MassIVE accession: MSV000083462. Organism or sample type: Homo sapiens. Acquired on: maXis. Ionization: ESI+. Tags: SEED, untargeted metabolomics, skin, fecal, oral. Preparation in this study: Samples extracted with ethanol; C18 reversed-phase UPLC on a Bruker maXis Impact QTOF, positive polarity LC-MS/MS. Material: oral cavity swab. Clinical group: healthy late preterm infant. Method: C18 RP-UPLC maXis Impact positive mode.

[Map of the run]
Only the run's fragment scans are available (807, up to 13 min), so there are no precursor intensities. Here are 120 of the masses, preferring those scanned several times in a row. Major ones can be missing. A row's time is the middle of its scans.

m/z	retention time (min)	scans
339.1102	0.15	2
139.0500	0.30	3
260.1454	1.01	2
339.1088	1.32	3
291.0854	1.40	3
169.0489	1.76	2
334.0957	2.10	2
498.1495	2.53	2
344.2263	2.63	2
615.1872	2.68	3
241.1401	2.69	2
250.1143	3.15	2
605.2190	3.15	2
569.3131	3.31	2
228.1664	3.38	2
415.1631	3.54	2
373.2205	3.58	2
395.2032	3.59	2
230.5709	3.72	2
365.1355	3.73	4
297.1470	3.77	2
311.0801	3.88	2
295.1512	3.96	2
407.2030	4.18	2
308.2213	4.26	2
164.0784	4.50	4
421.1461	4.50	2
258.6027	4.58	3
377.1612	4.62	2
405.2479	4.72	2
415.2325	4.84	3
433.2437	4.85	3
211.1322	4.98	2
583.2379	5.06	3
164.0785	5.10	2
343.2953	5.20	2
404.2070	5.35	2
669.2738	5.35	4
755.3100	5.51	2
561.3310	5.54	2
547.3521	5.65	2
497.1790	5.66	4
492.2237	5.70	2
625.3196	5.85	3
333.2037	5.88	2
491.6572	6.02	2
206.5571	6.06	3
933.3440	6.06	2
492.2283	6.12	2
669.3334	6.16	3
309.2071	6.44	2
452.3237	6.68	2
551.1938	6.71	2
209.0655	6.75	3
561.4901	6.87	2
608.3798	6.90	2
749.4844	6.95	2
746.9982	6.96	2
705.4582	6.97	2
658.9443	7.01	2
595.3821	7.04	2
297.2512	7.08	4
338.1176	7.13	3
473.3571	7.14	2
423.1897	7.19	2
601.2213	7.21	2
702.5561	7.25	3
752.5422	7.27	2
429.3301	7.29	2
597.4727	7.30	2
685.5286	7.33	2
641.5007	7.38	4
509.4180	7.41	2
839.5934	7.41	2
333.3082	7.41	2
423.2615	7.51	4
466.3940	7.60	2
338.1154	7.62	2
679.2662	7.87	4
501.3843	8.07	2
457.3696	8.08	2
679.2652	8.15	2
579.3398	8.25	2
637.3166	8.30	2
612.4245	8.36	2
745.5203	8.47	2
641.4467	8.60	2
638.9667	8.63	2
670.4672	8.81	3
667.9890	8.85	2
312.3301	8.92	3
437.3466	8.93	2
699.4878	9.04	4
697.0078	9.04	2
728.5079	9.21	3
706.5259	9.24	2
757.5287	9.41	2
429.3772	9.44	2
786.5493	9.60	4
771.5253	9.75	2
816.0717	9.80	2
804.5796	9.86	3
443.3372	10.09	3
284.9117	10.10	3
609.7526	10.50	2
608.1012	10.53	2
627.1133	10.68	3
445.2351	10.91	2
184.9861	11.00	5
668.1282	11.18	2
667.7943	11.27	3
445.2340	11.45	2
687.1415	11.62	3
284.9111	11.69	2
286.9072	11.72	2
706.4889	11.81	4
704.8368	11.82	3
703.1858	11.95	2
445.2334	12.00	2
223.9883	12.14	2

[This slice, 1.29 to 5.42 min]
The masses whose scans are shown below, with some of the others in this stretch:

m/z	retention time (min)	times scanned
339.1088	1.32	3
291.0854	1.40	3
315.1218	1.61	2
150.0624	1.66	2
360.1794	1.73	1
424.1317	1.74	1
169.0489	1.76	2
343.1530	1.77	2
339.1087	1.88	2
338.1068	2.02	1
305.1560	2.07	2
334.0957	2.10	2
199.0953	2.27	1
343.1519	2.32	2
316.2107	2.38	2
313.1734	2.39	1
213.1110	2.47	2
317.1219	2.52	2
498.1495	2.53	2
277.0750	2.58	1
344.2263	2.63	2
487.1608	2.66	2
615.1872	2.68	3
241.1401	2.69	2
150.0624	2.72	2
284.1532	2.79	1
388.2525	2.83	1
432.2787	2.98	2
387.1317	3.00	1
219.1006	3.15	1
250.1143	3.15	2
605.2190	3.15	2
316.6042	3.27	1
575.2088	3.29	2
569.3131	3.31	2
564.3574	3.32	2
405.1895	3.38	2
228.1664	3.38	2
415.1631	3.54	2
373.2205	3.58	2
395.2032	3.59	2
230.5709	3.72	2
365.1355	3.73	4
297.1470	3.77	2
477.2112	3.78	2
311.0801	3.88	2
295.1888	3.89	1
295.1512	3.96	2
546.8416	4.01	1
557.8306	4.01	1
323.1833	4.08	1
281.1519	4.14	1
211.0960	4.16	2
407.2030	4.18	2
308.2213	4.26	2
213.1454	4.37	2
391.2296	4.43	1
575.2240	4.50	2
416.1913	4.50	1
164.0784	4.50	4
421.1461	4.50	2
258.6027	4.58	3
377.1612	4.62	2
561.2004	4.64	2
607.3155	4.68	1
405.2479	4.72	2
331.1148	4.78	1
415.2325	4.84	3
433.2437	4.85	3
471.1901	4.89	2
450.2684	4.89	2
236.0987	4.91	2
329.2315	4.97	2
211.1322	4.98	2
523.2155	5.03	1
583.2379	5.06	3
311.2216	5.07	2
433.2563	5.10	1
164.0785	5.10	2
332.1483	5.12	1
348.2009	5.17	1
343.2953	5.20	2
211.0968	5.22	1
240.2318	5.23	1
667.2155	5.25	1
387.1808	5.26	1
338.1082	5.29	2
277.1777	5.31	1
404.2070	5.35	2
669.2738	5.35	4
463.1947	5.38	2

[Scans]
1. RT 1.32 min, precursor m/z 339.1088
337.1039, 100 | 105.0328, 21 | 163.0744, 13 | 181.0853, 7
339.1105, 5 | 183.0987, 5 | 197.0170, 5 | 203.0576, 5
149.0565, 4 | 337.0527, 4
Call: [M+Na]+ of C18H18O5; best candidate, uncertain: Diethylene glycol dibenzoate, O=C(OCCOCCOC(=O)c1ccccc1)c1ccccc1. The selected precursor is its M+2 isotope peak. (p = 0.53)

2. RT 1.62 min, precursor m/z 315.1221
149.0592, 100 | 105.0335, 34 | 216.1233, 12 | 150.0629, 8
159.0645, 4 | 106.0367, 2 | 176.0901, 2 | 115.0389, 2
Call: Likely Diethylene glycol dibenzoate, O=C(OCCOCCOC(=O)c1ccccc1)c1ccccc1 (C18H18O5, [M+H]+). This scan alone may not settle the call. (p = 0.82).
Assigned peaks:
105.0335: C7H5O+ benzoyl
149.0592: C9H9O2+ (*CCOC(=O)c1ccccc1)
159.0645: C7H11O4+ loss of C11H8O
Candidates for C18H18O5 [M+H]+, with the chance of each:
Diethylene glycol dibenzoate, O=C(OCCOCCOC(=O)c1ccccc1)c1ccccc1 (0.82)
other (0.18)

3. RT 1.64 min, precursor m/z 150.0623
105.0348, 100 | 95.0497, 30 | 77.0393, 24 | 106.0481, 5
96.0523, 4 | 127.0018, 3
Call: Ion formula C9H9O2+; adduct and structure open. The selected precursor is its M+1 isotope peak. (p = 0.95)

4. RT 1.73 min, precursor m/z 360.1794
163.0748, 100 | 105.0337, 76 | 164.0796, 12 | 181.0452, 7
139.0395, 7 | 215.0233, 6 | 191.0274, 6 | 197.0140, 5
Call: [M+NH4]+ of C20H22O5; best candidate, uncertain: Di(propylene glycol) dibenzoate, CC(COCC(C)OC(=O)c1ccccc1)OC(=O)c1ccccc1. (p = 0.62). Likely class: Benzene and substituted derivatives.
Assigned peaks:
105.0337: C7H5O+
139.0395: C7H7O3+
163.0748: C10H11O2+ loss of C10H15NO3
Candidates for C20H22O5 [M+NH4]+, with the chance of each:
Di(propylene glycol) dibenzoate, CC(COCC(C)OC(=O)c1ccccc1)OC(=O)c1ccccc1 (0.62)
2-(2-benzoyloxypropoxy)propyl benzoate, CC(COC(=O)c1ccccc1)OCC(C)OC(=O)c1ccccc1 (0.14)
2-(1-benzoyloxypropan-2-yloxy)propyl benzoate, CC(COC(=O)c1ccccc1)OC(C)COC(=O)c1ccccc1 (0.06)
3-(3-benzoyloxypropoxy)propyl benzoate, O=C(OCCCOCCCOC(=O)c1ccccc1)c1ccccc1 (0.04)
other (0.14)

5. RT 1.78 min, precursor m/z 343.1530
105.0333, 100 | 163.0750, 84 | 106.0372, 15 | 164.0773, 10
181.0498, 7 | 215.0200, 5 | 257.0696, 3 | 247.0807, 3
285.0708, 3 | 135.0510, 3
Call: [M+H]+ of C20H22O5; best candidate, uncertain: Di(propylene glycol) dibenzoate, CC(COCC(C)OC(=O)c1ccccc1)OC(=O)c1ccccc1. (p = 0.60). Likely class: Benzene and substituted derivatives.
Assigned peaks:
105.0333: C7H5O+
163.0750: C10H11O2+ loss of C10H12O3
181.0498: C9H9O4+ loss of C11H14O
Candidates for C20H22O5 [M+H]+, with the chance of each:
Di(propylene glycol) dibenzoate, CC(COCC(C)OC(=O)c1ccccc1)OC(=O)c1ccccc1 (0.60)
2-(2-benzoyloxypropoxy)propyl benzoate, CC(COC(=O)c1ccccc1)OCC(C)OC(=O)c1ccccc1 (0.11)
3-(3-benzoyloxypropoxy)propyl benzoate, O=C(OCCCOCCCOC(=O)c1ccccc1)c1ccccc1 (0.10)
2-(1-benzoyloxypropan-2-yloxy)propyl benzoate, CC(COC(=O)c1ccccc1)OC(C)COC(=O)c1ccccc1 (0.09)
other (0.10)

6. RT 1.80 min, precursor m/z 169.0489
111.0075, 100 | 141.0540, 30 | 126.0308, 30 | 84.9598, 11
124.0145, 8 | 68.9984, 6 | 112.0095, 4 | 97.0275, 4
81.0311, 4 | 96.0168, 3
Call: [M+H]+ of C8H8O4; best candidate, uncertain: 2,6-Dimethoxyquinone, COC1=CC(=O)C=C(OC)C1=O. (p = 0.60). Likely class: Organooxygen compounds.
Assigned peaks:
68.9984: C3HO2+ loss of C5H8O2
111.0075: C5H3O3+ loss of C3H6O
141.0540: C7H9O3+ loss of CO
Candidates for C8H8O4 [M+H]+, with the chance of each:
2,6-Dimethoxyquinone, COC1=CC(=O)C=C(OC)C1=O (0.60)
2,5-Dimethoxy-1,4-benzoquinone, COC1=CC(=O)C(OC)=CC1=O (0.14)
4,5-dimethoxycyclohexa-3,5-diene-1,2-dione, COC1=CC(=O)C(=O)C=C1OC (0.05)
3,5-dimethoxycyclohexa-3,5-diene-1,2-dione, COC1=CC(=O)C(=O)C(OC)=C1 (0.04)
other (0.17)

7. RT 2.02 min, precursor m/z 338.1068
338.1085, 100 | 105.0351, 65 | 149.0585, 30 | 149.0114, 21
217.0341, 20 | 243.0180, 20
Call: [M+Na]+ of C18H18O5; best candidate, uncertain: Diethylene glycol dibenzoate, O=C(OCCOCCOC(=O)c1ccccc1)c1ccccc1. The selected precursor is its M+1 isotope peak. (p = 0.55)

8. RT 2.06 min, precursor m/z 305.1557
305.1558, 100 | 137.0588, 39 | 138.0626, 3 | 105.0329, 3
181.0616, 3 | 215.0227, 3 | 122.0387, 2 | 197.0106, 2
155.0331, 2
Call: Likely Hexaethylene glycol, OCCOCCOCCOCCOCCOCCO (C12H26O7, [M+Na]+). This ion alone may not settle the call. (p = 0.77).
Assigned peaks:
105.0329: C7H5O+
305.1558: precursor

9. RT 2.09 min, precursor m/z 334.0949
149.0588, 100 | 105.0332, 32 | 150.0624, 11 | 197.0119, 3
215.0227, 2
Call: Unknown.

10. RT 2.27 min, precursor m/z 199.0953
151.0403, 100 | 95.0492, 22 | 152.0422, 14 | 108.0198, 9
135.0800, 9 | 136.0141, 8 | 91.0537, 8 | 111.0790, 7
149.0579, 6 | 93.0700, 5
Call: Ion C10H15O4+, likely [M+H]+ of C10H14O4; structure open. (p = 0.89).
Assigned peaks:
91.0537: C7H7+ loss of C3H8O4
93.0700: C7H9+ loss of C3H6O4
95.0492: C6H7O+ loss of C4H8O3
111.0790: C7H11O+ loss of C3H4O3
135.0800: C9H11O+ loss of CH2O2 + H2O
149.0579: C9H9O2+
151.0403: C8H7O3+

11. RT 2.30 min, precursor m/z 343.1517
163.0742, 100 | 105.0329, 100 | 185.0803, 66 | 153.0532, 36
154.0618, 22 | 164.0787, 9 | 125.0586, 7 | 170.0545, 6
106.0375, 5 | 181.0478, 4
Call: Ion C20H23O5+, likely [M+H]+ of C20H22O5; structure open. (p = 0.83).
Assigned peaks:
105.0329: C7H5O+
125.0586: C7H9O2+
153.0532: C8H9O3+ loss of C12H14O2
163.0742: C10H11O2+ loss of C10H12O3
181.0478: C9H9O4+ loss of C11H14O
185.0803: C9H13O4+ loss of C11H10O

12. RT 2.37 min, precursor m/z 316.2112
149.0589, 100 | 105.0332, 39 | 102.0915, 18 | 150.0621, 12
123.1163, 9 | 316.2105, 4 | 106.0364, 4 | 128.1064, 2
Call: Ion C16H30NO5+, likely [M+H]+ of C16H29NO5; structure open. This scan alone may not settle the call. (p = 0.83).
Assigned peaks:
102.0915: C5H12NO+
105.0332: C7H5O+
123.1163: C9H15+ loss of C7H15NO5
149.0589: C9H9O2+
316.2105: precursor
Candidates for C16H29NO5 [M+H]+, with the chance of each:
COC(=O)CCC(=O)OCCN1C(C)(C)CC(O)CC1(C)C (0.09)
CC1(C)CC(OC(=O)CCCC(=O)O)CC(C)(C)N1CCO (in silico) (0.03)
other (0.88)

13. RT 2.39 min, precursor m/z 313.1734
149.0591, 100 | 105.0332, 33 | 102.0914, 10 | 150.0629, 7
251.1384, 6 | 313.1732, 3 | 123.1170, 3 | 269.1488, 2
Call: Tentative formulas, best first: C15H25N2O5+, score 0.19.

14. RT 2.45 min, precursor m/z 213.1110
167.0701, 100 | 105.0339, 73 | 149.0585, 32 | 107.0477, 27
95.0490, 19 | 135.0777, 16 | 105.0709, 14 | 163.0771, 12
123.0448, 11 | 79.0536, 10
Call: Ion C11H17O4+, likely [M+H]+ of C11H16O4; structure open. (p = 0.84).
Assigned peaks:
79.0536: C6H7+ loss of C5H10O4
95.0490: C6H7O+ loss of C5H10O3
105.0339: C7H5O+
105.0709: C8H9+ loss of C3H8O4
107.0477: C7H7O+ loss of C4H10O3
123.0448: C7H7O2+ loss of C4H10O2
149.0585: C9H9O2+
167.0701: C9H11O3+ loss of C2H6O
Candidates for C11H16O4 [M+H]+, with the chance of each:
4-(3-hydroxypropyl)-2,6-dimethoxyphenol, COc1cc(CCCO)cc(OC)c1O (0.10)
2-[2-hydroxyethoxy(phenyl)methoxy]ethanol, OCCOC(OCCO)c1ccccc1 (0.04)
other (0.86)

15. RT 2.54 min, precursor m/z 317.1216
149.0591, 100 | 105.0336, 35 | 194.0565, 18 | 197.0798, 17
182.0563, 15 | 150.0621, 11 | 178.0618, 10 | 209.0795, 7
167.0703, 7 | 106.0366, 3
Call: [M+H]+ of C18H18O5; best candidate, uncertain: Diethylene glycol dibenzoate, O=C(OCCOCCOC(=O)c1ccccc1)c1ccccc1. The selected precursor is its M+2 isotope peak. (p = 0.58)

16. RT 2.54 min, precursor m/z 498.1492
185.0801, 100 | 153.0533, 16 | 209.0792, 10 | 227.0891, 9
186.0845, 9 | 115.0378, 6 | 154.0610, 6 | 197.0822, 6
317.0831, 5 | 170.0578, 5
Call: Ion formula probably C19H29N3NaO9S+. This ion alone may not settle the call. (p = 0.79)

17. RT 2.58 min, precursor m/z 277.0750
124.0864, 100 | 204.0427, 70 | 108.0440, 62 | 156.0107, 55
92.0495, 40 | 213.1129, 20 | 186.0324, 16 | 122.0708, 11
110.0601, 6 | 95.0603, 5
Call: Ion C12H13N4O2S+, likely [M+H]+ of C12H12N4O2S; structure open. (p = 0.86). Likely class: Benzene and substituted derivatives.
Assigned peaks:
92.0495: C6H6N+ loss of C6H7N3O2S
95.0603: C5H7N2+ loss of C7H6N2O2S
108.0440: C6H6NO+ loss of C6H7N3OS
110.0601: C6H8NO+ loss of C6H5N3OS
122.0708: C6H8N3+ loss of C6H5NO2S
124.0864: C6H10N3+ loss of C6H3NO2S
156.0107: C6H6NO2S+ loss of C6H7N3
186.0324: C6H8N3O2S+ loss of C6H5N
213.1129: C12H13N4+ loss of O2S

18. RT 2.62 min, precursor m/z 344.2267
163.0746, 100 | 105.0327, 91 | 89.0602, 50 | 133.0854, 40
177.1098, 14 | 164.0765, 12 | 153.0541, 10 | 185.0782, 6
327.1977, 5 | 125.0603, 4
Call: Likely heptaethylene glycol, OCCOCCOCCOCCOCCOCCOCCO (C14H30O8, [M+NH4]+). (p = 0.87). Likely class: Organooxygen compounds.
Assigned peaks:
89.0602: C4H9O2+ (*CCOCCO)
105.0327: C7H5O+
133.0854: C6H13O3+ (*CCOCCOCCO)
153.0541: C8H9O3+
163.0746: C10H11O2+
177.1098: C8H17O4+ (*CCOCCOCCOCCO)
327.1977: C14H31O8+ loss of NH3
Candidates for C14H30O8 [M+NH4]+, with the chance of each:
heptaethylene glycol, OCCOCCOCCOCCOCCOCCOCCO (0.87)
other (0.13)

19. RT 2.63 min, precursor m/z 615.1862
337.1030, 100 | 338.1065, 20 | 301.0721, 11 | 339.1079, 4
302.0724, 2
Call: Ion formula probably C26H40NaO11S2+. This ion alone may not settle the call. (p = 0.52)

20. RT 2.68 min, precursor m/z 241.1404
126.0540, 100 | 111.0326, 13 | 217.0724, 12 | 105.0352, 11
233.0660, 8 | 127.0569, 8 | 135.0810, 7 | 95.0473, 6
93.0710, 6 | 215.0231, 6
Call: Small ions: 93.0710 C7H9+.

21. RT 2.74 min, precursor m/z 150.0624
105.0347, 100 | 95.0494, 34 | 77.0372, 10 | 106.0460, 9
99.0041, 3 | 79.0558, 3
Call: Ion formula probably C9H9O2+. The selected precursor is its M+1 isotope peak. (p = 0.82)

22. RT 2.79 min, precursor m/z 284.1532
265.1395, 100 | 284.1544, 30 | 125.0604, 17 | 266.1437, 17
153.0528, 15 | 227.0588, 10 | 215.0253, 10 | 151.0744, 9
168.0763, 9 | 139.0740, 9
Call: Ion formula probably C13H24NaO5+. The selected precursor is its M+1 isotope peak. (p = 0.57)

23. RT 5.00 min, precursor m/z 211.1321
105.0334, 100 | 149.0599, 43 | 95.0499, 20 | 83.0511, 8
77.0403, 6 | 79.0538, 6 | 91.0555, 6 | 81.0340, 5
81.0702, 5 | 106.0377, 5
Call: Ion C12H19O3+, likely [M+H]+ of C12H18O3; structure open. This scan alone may not settle the call. (p = 0.78).
Assigned peaks:
77.0403: C6H5+ loss of C6H14O3
79.0538: C6H7+ loss of C6H12O3
81.0340: C5H5O+ loss of C7H14O2
81.0702: C6H9+ loss of C6H10O3
91.0555: C7H7+ loss of C5H12O3
95.0499: C6H7O+ loss of C6H12O2
105.0334: C7H5O+
149.0599: C9H9O2+

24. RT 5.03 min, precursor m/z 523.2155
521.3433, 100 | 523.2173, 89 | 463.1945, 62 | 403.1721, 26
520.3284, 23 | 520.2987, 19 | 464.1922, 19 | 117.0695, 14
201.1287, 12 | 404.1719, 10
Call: Ion formula probably C24H36NaO11+.

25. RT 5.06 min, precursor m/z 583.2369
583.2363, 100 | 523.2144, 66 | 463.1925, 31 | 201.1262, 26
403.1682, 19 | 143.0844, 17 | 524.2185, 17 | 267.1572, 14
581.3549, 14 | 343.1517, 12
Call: Ion formula probably C26H40NaO13+. (p = 0.58).
Assigned peaks:
343.1517: C18H24NaO5+
403.1682: C20H28NaO7+ loss of C6H12O6
523.2144: C24H36NaO11+ loss of C2H4O2
583.2363: precursor

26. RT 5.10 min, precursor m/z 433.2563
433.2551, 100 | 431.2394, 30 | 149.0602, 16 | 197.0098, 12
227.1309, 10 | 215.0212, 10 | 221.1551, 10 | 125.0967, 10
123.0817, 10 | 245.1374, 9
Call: Small ions: 123.0817 C8H11O+.

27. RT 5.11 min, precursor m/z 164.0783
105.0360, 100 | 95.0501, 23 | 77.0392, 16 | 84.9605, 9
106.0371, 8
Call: Ion formula C10H11O2+; adduct and structure open. The selected precursor is its M+1 isotope peak.

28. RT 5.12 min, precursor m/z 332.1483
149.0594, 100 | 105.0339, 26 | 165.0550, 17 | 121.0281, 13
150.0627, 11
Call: Likely Diethylene glycol dibenzoate, O=C(OCCOCCOC(=O)c1ccccc1)c1ccccc1 (C18H18O5, [M+NH4]+). (p = 0.82). Likely class: Benzene and substituted derivatives. This scan alone may not settle the call.
Assigned peaks:
105.0339: C7H5O+ benzoyl
121.0281: C7H5O2+ (*OC(=O)c1ccccc1)
149.0594: C9H9O2+ (*CCOC(=O)c1ccccc1)
165.0550: C9H9O3+ (*OCCOC(=O)c1ccccc1)
Candidates for C18H18O5 [M+NH4]+, with the chance of each:
Diethylene glycol dibenzoate, O=C(OCCOCCOC(=O)c1ccccc1)c1ccccc1 (0.82)
other (0.18)

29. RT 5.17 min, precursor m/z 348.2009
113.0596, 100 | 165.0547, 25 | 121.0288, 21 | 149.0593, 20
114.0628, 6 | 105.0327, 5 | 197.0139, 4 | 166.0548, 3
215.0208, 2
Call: Likely Tetraethylene glycol dimethacrylate, C=C(C)C(=O)OCCOCCOCCOCCOC(=O)C(=C)C (C16H26O7, [M+NH4]+). (p = 0.76).
Assigned peaks:
105.0327: C7H5O+
113.0596: C6H9O2+ (*CCOC(=O)C(=C)C)
121.0288: C7H5O2+
149.0593: C9H9O2+
165.0547: C9H9O3+
Candidates for C16H26O7 [M+NH4]+, with the chance of each:
Tetraethylene glycol dimethacrylate, C=C(C)C(=O)OCCOCCOCCOCCOC(=O)C(=C)C (0.76)
other (0.24)

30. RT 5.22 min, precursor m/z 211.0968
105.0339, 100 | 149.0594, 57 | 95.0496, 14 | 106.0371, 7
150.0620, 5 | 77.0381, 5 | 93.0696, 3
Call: Likely 2-(2-Hydroxyethoxy)ethyl benzoate, O=C(OCCOCCO)c1ccccc1 (C11H14O4, [M+H]+). (p = 0.75). Likely class: Benzene and substituted derivatives.
Assigned peaks:
77.0381: C6H5+ phenyl
95.0496: C6H7O+ loss of C5H8O3
105.0339: C7H5O+ benzoyl
149.0594: C9H9O2+ (*CCOC(=O)c1ccccc1)
Candidates for C11H14O4 [M+H]+, with the chance of each:
2-(2-Hydroxyethoxy)ethyl benzoate, O=C(OCCOCCO)c1ccccc1 (0.75)
other (0.25)

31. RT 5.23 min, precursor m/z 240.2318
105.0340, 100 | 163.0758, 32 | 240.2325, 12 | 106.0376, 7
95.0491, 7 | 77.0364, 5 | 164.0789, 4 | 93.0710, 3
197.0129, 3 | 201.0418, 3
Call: Ion formula C15H30NO+; adduct and structure open. This scan alone may not settle the call.

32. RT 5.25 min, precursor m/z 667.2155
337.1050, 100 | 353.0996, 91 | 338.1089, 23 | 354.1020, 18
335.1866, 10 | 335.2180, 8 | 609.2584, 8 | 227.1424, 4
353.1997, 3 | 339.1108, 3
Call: Tentative formulas, best first: C38H35O11+, score 0.28.

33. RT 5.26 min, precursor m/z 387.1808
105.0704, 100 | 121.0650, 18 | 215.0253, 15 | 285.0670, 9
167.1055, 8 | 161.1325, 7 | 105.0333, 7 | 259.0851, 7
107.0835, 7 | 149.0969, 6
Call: Ion C22H27O6+, likely [M+H]+ of C22H26O6; structure open. (p = 0.77).
Assigned peaks:
105.0333: C7H5O+
105.0704: C8H9+
107.0835: C8H11+
121.0650: C8H9O+
149.0969: C10H13O+
161.1325: C12H17+
167.1055: C10H15O2+
Candidates for C22H26O6 [M+H]+, with the chance of each:
Cc1ccc(C2OC3COC(c4ccc(C)cc4)OC3C(C(O)CO)O2)cc1 (0.48)
Cc1ccccc1C1OC2COC(c3ccccc3C)OC2C(C(O)CO)O1 (0.04)
Cc1ccc(COC2OC3COC(c4ccc(C)cc4)OC3C(O)C2O)cc1 (0.04)
Cc1ccc(C2OCC(C(O)C(O)C3COC(c4ccc(C)cc4)O3)O2)cc1 (0.04)
Cc1ccc(C2OCC(C3OC(c4ccc(C)cc4)OC3C(O)CO)O2)cc1 (0.03)
other (0.37)

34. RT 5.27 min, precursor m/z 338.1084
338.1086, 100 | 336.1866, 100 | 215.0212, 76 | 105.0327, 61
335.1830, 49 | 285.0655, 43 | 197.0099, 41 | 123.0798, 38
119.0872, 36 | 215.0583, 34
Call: Ion formula probably C18H18NaO5+. The selected precursor is its M+1 isotope peak.

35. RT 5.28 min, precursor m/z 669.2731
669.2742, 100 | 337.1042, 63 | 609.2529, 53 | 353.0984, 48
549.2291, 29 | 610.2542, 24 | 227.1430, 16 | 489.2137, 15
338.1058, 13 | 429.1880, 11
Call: Ion formula probably C30H46NaO15+. (p = 0.69).
Assigned peaks:
227.1430: C16H19O+
429.1880: C22H30NaO7+
669.2742: precursor

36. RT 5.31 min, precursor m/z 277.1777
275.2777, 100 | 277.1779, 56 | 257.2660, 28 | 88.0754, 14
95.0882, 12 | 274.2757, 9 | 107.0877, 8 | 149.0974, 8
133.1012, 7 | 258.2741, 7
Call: Ion formula C15H26NaO3+; adduct and structure open. Much of the strong signal is not assigned to this ion.

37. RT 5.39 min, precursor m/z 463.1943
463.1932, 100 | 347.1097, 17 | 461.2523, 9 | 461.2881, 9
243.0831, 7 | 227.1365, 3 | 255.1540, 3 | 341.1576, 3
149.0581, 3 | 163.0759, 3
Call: Ion formula probably C22H32NaO9+. This scan alone may not settle the call. (p = 0.79).
Assigned peaks:
163.0759: C10H11O2+
255.1540: C12H24NaO4+
347.1097: C16H20NaO7+ loss of C6H12O2
463.1932: precursor

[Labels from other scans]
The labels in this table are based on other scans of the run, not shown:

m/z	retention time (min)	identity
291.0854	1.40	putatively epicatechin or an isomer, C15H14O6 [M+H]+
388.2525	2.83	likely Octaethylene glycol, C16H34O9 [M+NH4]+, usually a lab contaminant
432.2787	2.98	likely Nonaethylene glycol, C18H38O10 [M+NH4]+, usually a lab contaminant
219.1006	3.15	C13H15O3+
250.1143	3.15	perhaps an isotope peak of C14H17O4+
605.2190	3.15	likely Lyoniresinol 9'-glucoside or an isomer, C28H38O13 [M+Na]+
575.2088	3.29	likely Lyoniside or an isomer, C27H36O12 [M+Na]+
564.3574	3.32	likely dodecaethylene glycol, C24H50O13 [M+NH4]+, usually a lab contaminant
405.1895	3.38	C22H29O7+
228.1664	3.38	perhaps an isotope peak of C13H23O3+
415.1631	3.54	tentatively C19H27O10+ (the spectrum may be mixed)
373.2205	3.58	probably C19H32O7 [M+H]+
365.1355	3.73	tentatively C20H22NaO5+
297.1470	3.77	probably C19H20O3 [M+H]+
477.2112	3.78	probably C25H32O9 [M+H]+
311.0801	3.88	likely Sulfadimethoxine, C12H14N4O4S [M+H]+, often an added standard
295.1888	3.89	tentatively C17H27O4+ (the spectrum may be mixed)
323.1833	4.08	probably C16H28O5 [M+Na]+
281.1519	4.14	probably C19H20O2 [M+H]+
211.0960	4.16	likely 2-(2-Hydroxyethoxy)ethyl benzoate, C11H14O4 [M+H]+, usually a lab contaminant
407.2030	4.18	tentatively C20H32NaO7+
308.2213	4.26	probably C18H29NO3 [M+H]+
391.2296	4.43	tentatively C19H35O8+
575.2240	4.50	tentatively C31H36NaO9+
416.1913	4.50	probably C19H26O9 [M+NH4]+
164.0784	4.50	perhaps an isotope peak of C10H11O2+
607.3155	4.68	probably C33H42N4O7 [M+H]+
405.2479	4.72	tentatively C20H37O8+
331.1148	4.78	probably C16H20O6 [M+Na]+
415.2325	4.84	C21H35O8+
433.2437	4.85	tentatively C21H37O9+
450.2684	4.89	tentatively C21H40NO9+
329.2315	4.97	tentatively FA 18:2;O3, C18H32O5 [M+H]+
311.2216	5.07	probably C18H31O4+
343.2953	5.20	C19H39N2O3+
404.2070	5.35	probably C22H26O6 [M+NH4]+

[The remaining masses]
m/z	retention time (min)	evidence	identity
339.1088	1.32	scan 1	perhaps an isotope peak of C18H18NaO5+
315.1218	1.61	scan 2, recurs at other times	likely Diethylene glycol dibenzoate, C18H18O5 [M+H]+, usually a lab contaminant (perhaps background, or a peak's tail)
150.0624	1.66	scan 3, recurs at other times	perhaps an isotope peak of C9H9O2+ (perhaps background, or a peak's tail)
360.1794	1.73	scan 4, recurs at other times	tentatively Di(propylene glycol) dibenzoate, C20H22O5 [M+NH4]+, usually a lab contaminant (perhaps background, or a peak's tail)
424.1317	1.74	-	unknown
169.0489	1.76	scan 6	tentatively 2,6-Dimethoxyquinone, C8H8O4 [M+H]+
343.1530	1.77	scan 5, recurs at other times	tentatively Di(propylene glycol) dibenzoate, C20H22O5 [M+H]+, usually a lab contaminant (perhaps background, or a peak's tail)
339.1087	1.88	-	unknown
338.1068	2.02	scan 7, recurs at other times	perhaps an isotope peak of C18H18NaO5+ (perhaps background, or a peak's tail)
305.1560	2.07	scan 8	likely Hexaethylene glycol, C12H26O7 [M+Na]+, usually a lab contaminant
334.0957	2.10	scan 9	unknown
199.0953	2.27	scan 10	probably C10H14O4 [M+H]+
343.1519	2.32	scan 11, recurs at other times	probably C20H22O5 [M+H]+ (perhaps background, or a peak's tail)
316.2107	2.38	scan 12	probably C16H29NO5 [M+H]+
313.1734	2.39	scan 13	unknown
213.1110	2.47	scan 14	probably C11H16O4 [M+H]+
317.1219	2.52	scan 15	perhaps an isotope peak of C18H19O5+
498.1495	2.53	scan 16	tentatively C19H29N3NaO9S+
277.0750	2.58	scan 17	probably C12H12N4O2S [M+H]+
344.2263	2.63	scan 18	likely heptaethylene glycol, C14H30O8 [M+NH4]+, usually a lab contaminant
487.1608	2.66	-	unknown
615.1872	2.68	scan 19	tentatively C26H40NaO11S2+
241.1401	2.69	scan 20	unknown
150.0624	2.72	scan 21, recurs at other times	perhaps an isotope peak of C9H9O2+ (perhaps background, or a peak's tail)
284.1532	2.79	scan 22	perhaps an isotope peak of C13H24NaO5+
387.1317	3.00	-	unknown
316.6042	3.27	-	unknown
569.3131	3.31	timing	probably [M+Na]+ of the molecule that gives 564.3574 (likely dodecaethylene glycol), usually a lab contaminant
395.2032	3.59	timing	probably [M+Na]+ of the molecule that gives 373.2205 (C19H32O7)
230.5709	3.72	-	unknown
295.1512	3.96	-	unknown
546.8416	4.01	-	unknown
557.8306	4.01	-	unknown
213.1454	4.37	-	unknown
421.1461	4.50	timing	probably [M+Na]+ of the molecule that gives 416.1913 (C19H26O9)
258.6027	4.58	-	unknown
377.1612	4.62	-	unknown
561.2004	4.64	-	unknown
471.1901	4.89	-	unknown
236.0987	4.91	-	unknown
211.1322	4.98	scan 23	probably C12H18O3 [M+H]+
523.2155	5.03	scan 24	tentatively C24H36NaO11+
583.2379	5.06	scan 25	tentatively C26H40NaO13+
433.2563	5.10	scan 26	unknown
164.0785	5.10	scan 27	perhaps an isotope peak of C10H11O2+
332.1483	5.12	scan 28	likely Diethylene glycol dibenzoate, C18H18O5 [M+NH4]+, usually a lab contaminant
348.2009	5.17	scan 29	likely Tetraethylene glycol dimethacrylate, C16H26O7 [M+NH4]+, usually a lab contaminant
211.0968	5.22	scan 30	likely 2-(2-Hydroxyethoxy)ethyl benzoate, C11H14O4 [M+H]+, usually a lab contaminant
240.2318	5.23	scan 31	probably C15H30NO+
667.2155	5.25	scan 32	unknown
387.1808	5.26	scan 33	probably C22H26O6 [M+H]+
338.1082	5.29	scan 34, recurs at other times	perhaps an isotope peak of C18H18NaO5+ (perhaps background, or a peak's tail)
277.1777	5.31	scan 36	probably C15H26NaO3+ (the spectrum may be mixed)
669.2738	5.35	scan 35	tentatively C30H46NaO15+
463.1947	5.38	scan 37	tentatively C22H32NaO9+

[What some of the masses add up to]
- At 3.32 min, 2 masses probably come from one molecule, likely dodecaethylene glycol (C24H50O13), usually a lab contaminant: 564.3574 [M+NH4]+ and 569.3131 [M+Na]+.
- At 3.58 min, 2 masses probably come from one molecule, C19H32O7: 373.2205 [M+H]+ and 395.2032 [M+Na]+.
- At 4.50 min, 2 masses probably come from one molecule, C19H26O9: 416.1913 [M+NH4]+ and 421.1461 [M+Na]+.